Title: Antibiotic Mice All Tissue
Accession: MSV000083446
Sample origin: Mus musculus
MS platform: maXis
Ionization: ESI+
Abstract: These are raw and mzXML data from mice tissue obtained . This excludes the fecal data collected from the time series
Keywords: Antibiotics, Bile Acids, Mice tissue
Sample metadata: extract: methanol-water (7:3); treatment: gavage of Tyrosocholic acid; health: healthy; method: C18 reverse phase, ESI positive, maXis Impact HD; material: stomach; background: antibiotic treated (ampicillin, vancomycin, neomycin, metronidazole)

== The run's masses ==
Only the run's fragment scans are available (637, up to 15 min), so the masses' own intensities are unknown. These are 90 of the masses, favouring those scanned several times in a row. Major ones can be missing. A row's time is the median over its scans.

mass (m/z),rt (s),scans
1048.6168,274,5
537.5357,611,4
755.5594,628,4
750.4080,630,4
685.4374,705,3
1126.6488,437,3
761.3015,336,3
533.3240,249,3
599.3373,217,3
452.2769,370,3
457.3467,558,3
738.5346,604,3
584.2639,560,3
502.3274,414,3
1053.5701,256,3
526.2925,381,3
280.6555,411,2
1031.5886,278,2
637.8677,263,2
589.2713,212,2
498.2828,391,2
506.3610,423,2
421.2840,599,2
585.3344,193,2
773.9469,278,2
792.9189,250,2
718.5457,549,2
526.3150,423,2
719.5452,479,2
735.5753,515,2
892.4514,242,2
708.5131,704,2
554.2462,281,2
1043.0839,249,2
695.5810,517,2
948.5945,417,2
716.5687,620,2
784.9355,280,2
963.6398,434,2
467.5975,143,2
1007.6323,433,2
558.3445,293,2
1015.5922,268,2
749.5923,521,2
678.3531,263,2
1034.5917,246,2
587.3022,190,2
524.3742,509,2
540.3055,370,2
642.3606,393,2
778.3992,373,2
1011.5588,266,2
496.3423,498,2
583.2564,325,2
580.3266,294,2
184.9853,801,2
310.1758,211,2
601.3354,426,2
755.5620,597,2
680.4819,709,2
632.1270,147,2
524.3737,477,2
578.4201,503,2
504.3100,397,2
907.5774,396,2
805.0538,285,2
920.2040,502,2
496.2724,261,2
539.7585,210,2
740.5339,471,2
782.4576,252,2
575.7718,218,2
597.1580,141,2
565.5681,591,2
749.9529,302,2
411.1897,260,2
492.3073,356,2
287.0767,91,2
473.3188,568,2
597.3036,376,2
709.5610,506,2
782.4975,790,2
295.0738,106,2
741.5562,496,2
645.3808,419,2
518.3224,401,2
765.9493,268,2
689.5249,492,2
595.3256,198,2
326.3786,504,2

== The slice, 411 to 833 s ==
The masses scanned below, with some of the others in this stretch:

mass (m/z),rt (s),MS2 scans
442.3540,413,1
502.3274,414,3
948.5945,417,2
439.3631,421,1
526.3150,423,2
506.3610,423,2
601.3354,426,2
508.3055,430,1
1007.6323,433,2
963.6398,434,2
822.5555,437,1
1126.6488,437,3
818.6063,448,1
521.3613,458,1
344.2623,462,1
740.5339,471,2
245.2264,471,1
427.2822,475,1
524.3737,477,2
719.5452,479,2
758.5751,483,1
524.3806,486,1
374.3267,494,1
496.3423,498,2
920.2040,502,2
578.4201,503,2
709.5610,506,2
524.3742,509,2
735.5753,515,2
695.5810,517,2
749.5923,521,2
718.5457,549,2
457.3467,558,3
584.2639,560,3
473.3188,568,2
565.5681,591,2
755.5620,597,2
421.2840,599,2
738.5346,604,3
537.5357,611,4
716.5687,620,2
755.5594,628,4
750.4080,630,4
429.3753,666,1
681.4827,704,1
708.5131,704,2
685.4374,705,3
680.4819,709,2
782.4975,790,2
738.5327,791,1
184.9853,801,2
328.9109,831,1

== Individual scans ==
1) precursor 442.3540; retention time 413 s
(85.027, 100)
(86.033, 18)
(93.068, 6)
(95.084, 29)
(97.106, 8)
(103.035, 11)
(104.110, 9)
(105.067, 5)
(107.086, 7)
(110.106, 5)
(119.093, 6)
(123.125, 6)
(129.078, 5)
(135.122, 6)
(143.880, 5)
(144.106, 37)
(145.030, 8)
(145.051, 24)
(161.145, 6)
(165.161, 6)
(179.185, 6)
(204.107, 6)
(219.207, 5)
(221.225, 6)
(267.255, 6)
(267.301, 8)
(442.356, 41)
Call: By mass alone: 107.086 C8H11+, 85.027 C4H5O2+.

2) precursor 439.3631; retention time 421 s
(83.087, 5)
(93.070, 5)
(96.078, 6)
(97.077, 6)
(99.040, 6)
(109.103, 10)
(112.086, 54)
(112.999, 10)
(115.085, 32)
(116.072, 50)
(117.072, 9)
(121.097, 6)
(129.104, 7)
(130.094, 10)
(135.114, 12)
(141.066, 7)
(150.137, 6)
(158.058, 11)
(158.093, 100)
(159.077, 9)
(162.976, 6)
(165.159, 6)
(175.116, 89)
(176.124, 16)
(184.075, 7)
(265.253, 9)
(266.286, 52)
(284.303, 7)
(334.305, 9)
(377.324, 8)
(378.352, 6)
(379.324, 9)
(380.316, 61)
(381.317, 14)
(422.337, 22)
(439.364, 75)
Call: Neutral losses: NH3 to 422.337. By mass alone: 121.097 C4H13N2O2+, 112.086 C5H10N3+, 97.077 C5H9N2+, 93.070 C7H9+.

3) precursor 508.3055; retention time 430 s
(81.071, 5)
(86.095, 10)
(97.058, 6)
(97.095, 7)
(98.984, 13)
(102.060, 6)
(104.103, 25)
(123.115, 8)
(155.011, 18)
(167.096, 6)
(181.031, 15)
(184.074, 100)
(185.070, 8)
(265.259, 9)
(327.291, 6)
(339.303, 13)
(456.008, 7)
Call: Ion C24H47NO8P+, likely [M+H]+ of C24H46NO8P; structure open. Likely class: Glycerophospholipids. This scan alone may not settle the call.
Peaks:
- 184.074 C5H15NO4P+
- 98.984 H4O4P+
- 86.095 C5H12N+

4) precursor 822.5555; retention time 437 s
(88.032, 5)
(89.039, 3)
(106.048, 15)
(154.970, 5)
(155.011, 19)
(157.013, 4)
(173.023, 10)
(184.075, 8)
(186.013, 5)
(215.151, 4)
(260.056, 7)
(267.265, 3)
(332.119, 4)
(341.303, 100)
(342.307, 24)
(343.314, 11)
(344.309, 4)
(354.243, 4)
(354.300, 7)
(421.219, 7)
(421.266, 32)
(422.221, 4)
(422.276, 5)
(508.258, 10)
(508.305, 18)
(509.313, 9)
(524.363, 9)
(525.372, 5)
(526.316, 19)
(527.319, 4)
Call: Ion C42H81NO12P+, likely [M+H]+ of C42H80NO12P; structure open. Likely class: Glycerophospholipids.
Peaks:
- 526.316 C24H49NO9P+
- 525.372 C30H54O5P+
- 508.305 C24H47NO8P+
- 422.276 C20H40NO8+
- 354.300 C21H40NO3+
- 341.303 C21H41O3+
- 260.056 C13H10NO5+
- 184.075 C12H10NO+
- 155.011 C3H8O5P+

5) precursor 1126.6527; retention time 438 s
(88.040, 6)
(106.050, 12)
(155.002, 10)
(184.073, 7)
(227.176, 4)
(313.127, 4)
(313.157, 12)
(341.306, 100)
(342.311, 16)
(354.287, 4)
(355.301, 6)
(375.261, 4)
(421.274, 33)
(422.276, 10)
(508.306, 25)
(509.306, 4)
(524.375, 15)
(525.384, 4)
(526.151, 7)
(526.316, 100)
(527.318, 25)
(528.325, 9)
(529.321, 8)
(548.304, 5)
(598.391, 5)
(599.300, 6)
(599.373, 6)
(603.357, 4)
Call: By mass alone: 106.050 C3H8NO3+, 88.040 C3H6NO2+.

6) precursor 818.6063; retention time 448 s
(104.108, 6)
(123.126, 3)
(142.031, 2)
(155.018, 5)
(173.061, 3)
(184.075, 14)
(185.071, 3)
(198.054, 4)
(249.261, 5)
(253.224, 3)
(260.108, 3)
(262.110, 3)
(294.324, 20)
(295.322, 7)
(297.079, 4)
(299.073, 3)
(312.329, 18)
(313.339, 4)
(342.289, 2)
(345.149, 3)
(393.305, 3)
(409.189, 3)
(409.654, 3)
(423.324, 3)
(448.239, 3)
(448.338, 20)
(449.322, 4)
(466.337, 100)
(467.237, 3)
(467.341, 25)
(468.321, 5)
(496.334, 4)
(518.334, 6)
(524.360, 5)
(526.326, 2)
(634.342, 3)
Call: Best ion formula, uncertain: C48H85NO7P+.
Peaks:
- 468.321 C26H47NO4P+
- 198.054 C12H8NO2+

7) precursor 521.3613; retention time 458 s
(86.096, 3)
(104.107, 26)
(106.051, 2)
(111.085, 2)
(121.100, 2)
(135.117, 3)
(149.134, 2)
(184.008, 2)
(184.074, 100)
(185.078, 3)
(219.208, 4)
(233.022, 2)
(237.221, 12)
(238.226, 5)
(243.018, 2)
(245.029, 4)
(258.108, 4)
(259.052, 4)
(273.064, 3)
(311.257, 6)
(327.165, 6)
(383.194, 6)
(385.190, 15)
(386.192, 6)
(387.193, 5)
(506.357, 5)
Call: By mass alone: 104.107 C5H14NO+. Candidate ion formulas, none certain: C26H53N2O6S+, score 0.23.

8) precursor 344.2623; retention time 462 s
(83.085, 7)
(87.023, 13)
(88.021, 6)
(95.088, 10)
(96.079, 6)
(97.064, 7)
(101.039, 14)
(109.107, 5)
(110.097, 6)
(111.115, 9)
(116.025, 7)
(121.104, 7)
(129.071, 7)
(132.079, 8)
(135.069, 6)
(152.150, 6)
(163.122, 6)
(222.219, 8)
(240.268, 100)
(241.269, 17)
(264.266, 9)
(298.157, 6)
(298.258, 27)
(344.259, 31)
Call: Best ion formula, uncertain: C19H38NO2S+.
Peaks:
- 344.259 C19H38NO2S+ (precursor)
- 240.268 C16H34N+ (C3H4O2S lost)
- 110.097 C7H12N+
- 101.039 C8H5+
- 97.064 C6H9O+
- 88.021 C3H6NS+
- 83.085 C6H11+

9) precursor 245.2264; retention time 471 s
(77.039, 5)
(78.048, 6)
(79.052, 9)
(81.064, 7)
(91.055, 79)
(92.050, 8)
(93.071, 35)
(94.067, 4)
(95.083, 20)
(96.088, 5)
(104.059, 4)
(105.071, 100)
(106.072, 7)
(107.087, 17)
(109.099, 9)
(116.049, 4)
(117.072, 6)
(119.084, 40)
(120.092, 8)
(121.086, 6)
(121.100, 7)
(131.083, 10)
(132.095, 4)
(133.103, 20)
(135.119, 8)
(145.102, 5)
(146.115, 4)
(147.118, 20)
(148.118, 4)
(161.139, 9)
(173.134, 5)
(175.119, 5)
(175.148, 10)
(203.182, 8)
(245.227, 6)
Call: Best ion formula, uncertain: C18H29+. This ion alone may not settle the call.

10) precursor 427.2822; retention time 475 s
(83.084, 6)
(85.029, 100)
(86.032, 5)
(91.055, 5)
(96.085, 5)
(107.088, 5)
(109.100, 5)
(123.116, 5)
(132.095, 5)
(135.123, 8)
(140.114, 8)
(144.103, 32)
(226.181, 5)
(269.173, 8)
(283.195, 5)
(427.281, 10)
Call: By mass alone: 91.055 C7H7+, 85.029 C4H5O2+.

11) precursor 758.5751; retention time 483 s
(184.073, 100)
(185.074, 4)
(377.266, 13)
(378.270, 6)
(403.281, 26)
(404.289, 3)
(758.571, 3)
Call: [M+H]+ of PC 34:2, C42H80NO8P.
Peaks:
- 758.571 C42H81NO8P+ (precursor)
- 403.281 C25H39O4+
- 377.266 C23H37O4+
- 184.073 C5H15NO4P+

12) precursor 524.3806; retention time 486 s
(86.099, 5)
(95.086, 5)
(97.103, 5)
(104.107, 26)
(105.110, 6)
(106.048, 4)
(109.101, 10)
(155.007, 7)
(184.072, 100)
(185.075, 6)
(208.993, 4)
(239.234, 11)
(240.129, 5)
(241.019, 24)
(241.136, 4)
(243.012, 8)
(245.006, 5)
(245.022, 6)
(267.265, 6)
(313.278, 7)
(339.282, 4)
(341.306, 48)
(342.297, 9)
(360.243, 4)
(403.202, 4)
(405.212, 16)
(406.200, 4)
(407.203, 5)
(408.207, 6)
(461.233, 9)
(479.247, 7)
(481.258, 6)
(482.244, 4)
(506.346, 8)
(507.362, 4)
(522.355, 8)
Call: By mass alone: 109.101 C8H13+, 104.107 C5H14NO+, 95.086 C7H11+.

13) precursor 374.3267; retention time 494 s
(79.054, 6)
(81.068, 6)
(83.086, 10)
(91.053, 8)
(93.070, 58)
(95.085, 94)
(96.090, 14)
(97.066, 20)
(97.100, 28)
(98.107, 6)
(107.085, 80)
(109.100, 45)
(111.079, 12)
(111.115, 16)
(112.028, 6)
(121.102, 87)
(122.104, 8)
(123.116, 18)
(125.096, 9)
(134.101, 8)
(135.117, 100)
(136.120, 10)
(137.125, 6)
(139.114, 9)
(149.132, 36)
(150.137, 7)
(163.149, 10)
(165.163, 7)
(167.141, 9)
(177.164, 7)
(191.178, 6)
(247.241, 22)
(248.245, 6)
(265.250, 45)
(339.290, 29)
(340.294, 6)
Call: Probably MG 18:1, C21H40O4, as [M+NH4]+.
Peaks:
- 339.290 C21H39O3+ (H2O + NH3 lost)
- 247.241 C18H31+
- 177.164 C13H21+
- 165.163 C12H21+
- 149.132 C11H17+
- 135.117 C10H15+
- 125.096 C8H13O+
- 123.116 C9H15+
- 121.102 C9H13+
- 109.100 C8H13+
- 107.085 C8H11+
- 97.066 C6H9O+
- 95.085 C7H11+
- 93.070 C7H9+
- 91.053 C7H7+
- 83.086 C6H11+
- 79.054 C6H7+

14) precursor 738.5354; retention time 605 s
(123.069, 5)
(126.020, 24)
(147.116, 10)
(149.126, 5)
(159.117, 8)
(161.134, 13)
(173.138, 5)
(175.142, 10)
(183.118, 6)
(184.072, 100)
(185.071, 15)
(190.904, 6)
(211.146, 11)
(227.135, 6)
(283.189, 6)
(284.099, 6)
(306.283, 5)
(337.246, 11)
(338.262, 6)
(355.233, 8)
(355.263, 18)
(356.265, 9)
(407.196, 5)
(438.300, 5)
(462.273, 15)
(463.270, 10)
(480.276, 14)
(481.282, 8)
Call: By mass alone: 159.117 C12H15+, 147.116 C11H15+.

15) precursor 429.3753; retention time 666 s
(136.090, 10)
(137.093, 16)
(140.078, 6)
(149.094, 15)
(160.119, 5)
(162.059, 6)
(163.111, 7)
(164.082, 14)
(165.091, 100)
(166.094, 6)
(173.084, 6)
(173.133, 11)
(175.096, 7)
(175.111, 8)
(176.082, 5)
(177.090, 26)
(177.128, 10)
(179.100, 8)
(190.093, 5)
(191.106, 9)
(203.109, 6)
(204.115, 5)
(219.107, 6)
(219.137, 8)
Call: The ion is C29H49O2+. This scan alone may not settle the call.
Peaks:
- 219.137 C14H19O2+
- 191.106 C12H15O2+
- 177.090 C11H13O2+
- 175.111 C12H15O+
- 173.133 C13H17+
- 165.091 C10H13O2+
- 164.082 C10H12O2+•
- 163.111 C11H15O+

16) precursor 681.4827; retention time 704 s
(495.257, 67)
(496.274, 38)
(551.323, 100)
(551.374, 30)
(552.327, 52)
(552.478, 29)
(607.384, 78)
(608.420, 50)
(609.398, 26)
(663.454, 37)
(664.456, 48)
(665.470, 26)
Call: Best ion formula, uncertain: C42H67NO4P+. The selected precursor is its M+1 isotope peak.

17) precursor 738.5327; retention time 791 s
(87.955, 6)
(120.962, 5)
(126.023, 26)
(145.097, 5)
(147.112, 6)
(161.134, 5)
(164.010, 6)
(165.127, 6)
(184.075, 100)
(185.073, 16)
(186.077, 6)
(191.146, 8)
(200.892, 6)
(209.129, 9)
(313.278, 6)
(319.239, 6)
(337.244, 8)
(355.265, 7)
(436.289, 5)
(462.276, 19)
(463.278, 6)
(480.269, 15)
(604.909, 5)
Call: By mass alone: 147.112 C6H15N2O2+, 145.097 C6H13N2O2+.

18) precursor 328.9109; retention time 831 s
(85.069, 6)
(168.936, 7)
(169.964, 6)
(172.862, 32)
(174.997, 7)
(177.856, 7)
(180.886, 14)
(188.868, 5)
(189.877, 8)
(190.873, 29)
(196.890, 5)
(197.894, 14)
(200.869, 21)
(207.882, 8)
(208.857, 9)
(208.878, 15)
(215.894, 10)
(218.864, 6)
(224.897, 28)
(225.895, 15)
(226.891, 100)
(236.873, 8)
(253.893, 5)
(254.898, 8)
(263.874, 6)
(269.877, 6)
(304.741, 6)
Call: Likely inorganic or metal-containing ion. This scan alone may not settle the call.

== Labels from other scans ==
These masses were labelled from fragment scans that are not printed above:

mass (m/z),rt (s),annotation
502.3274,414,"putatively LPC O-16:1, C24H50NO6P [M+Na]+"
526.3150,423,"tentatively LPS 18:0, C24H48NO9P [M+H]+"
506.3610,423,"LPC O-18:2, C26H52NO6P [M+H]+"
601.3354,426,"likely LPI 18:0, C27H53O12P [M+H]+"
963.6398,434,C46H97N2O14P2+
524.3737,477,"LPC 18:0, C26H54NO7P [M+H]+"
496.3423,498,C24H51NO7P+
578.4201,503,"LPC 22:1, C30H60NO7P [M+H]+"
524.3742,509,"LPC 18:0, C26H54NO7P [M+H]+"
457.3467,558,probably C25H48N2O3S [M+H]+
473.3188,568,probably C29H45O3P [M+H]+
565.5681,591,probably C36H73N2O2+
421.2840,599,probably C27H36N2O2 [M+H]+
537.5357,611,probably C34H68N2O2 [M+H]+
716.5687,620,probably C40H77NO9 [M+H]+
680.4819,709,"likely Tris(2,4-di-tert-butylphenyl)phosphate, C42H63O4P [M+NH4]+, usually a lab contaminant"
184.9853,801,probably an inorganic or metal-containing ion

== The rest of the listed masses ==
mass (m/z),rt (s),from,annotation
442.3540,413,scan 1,unlabelled
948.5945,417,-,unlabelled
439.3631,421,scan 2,unlabelled
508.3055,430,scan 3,probably C24H46NO8P [M+H]+
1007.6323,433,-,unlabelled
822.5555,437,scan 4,probably C42H80NO12P [M+H]+
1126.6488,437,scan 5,unlabelled
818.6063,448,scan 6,tentatively C48H85NO7P+
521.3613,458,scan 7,unlabelled
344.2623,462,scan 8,tentatively C19H38NO2S+
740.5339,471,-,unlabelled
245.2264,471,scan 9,tentatively C18H29+
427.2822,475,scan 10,unlabelled
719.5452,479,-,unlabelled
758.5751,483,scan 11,"PC 34:2, C42H80NO8P [M+H]+"
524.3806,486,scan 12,unlabelled
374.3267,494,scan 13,"likely MG 18:1, C21H40O4 [M+NH4]+"
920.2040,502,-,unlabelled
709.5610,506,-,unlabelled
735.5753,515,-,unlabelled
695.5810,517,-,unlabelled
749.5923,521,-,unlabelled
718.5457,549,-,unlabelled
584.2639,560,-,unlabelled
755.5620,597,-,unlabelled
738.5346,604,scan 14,unlabelled
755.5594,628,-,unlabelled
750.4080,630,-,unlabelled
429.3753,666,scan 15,probably C29H49O2+
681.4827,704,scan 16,perhaps an isotope peak of C42H67NO4P+
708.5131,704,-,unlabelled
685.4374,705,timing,"probably [M+Na]+ of the molecule that gives 680.4819 (likely Tris(2,4-di-tert-butylphenyl)phosphate), usually a lab contaminant"
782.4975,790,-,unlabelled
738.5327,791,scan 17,unlabelled
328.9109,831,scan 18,probably an inorganic or metal-containing ion

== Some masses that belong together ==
- At 709 s, 2 masses probably come from one molecule, likely Tris(2,4-di-tert-butylphenyl)phosphate (C42H63O4P), usually a lab contaminant: 680.4819 [M+NH4]+ and 685.4374 [M+Na]+.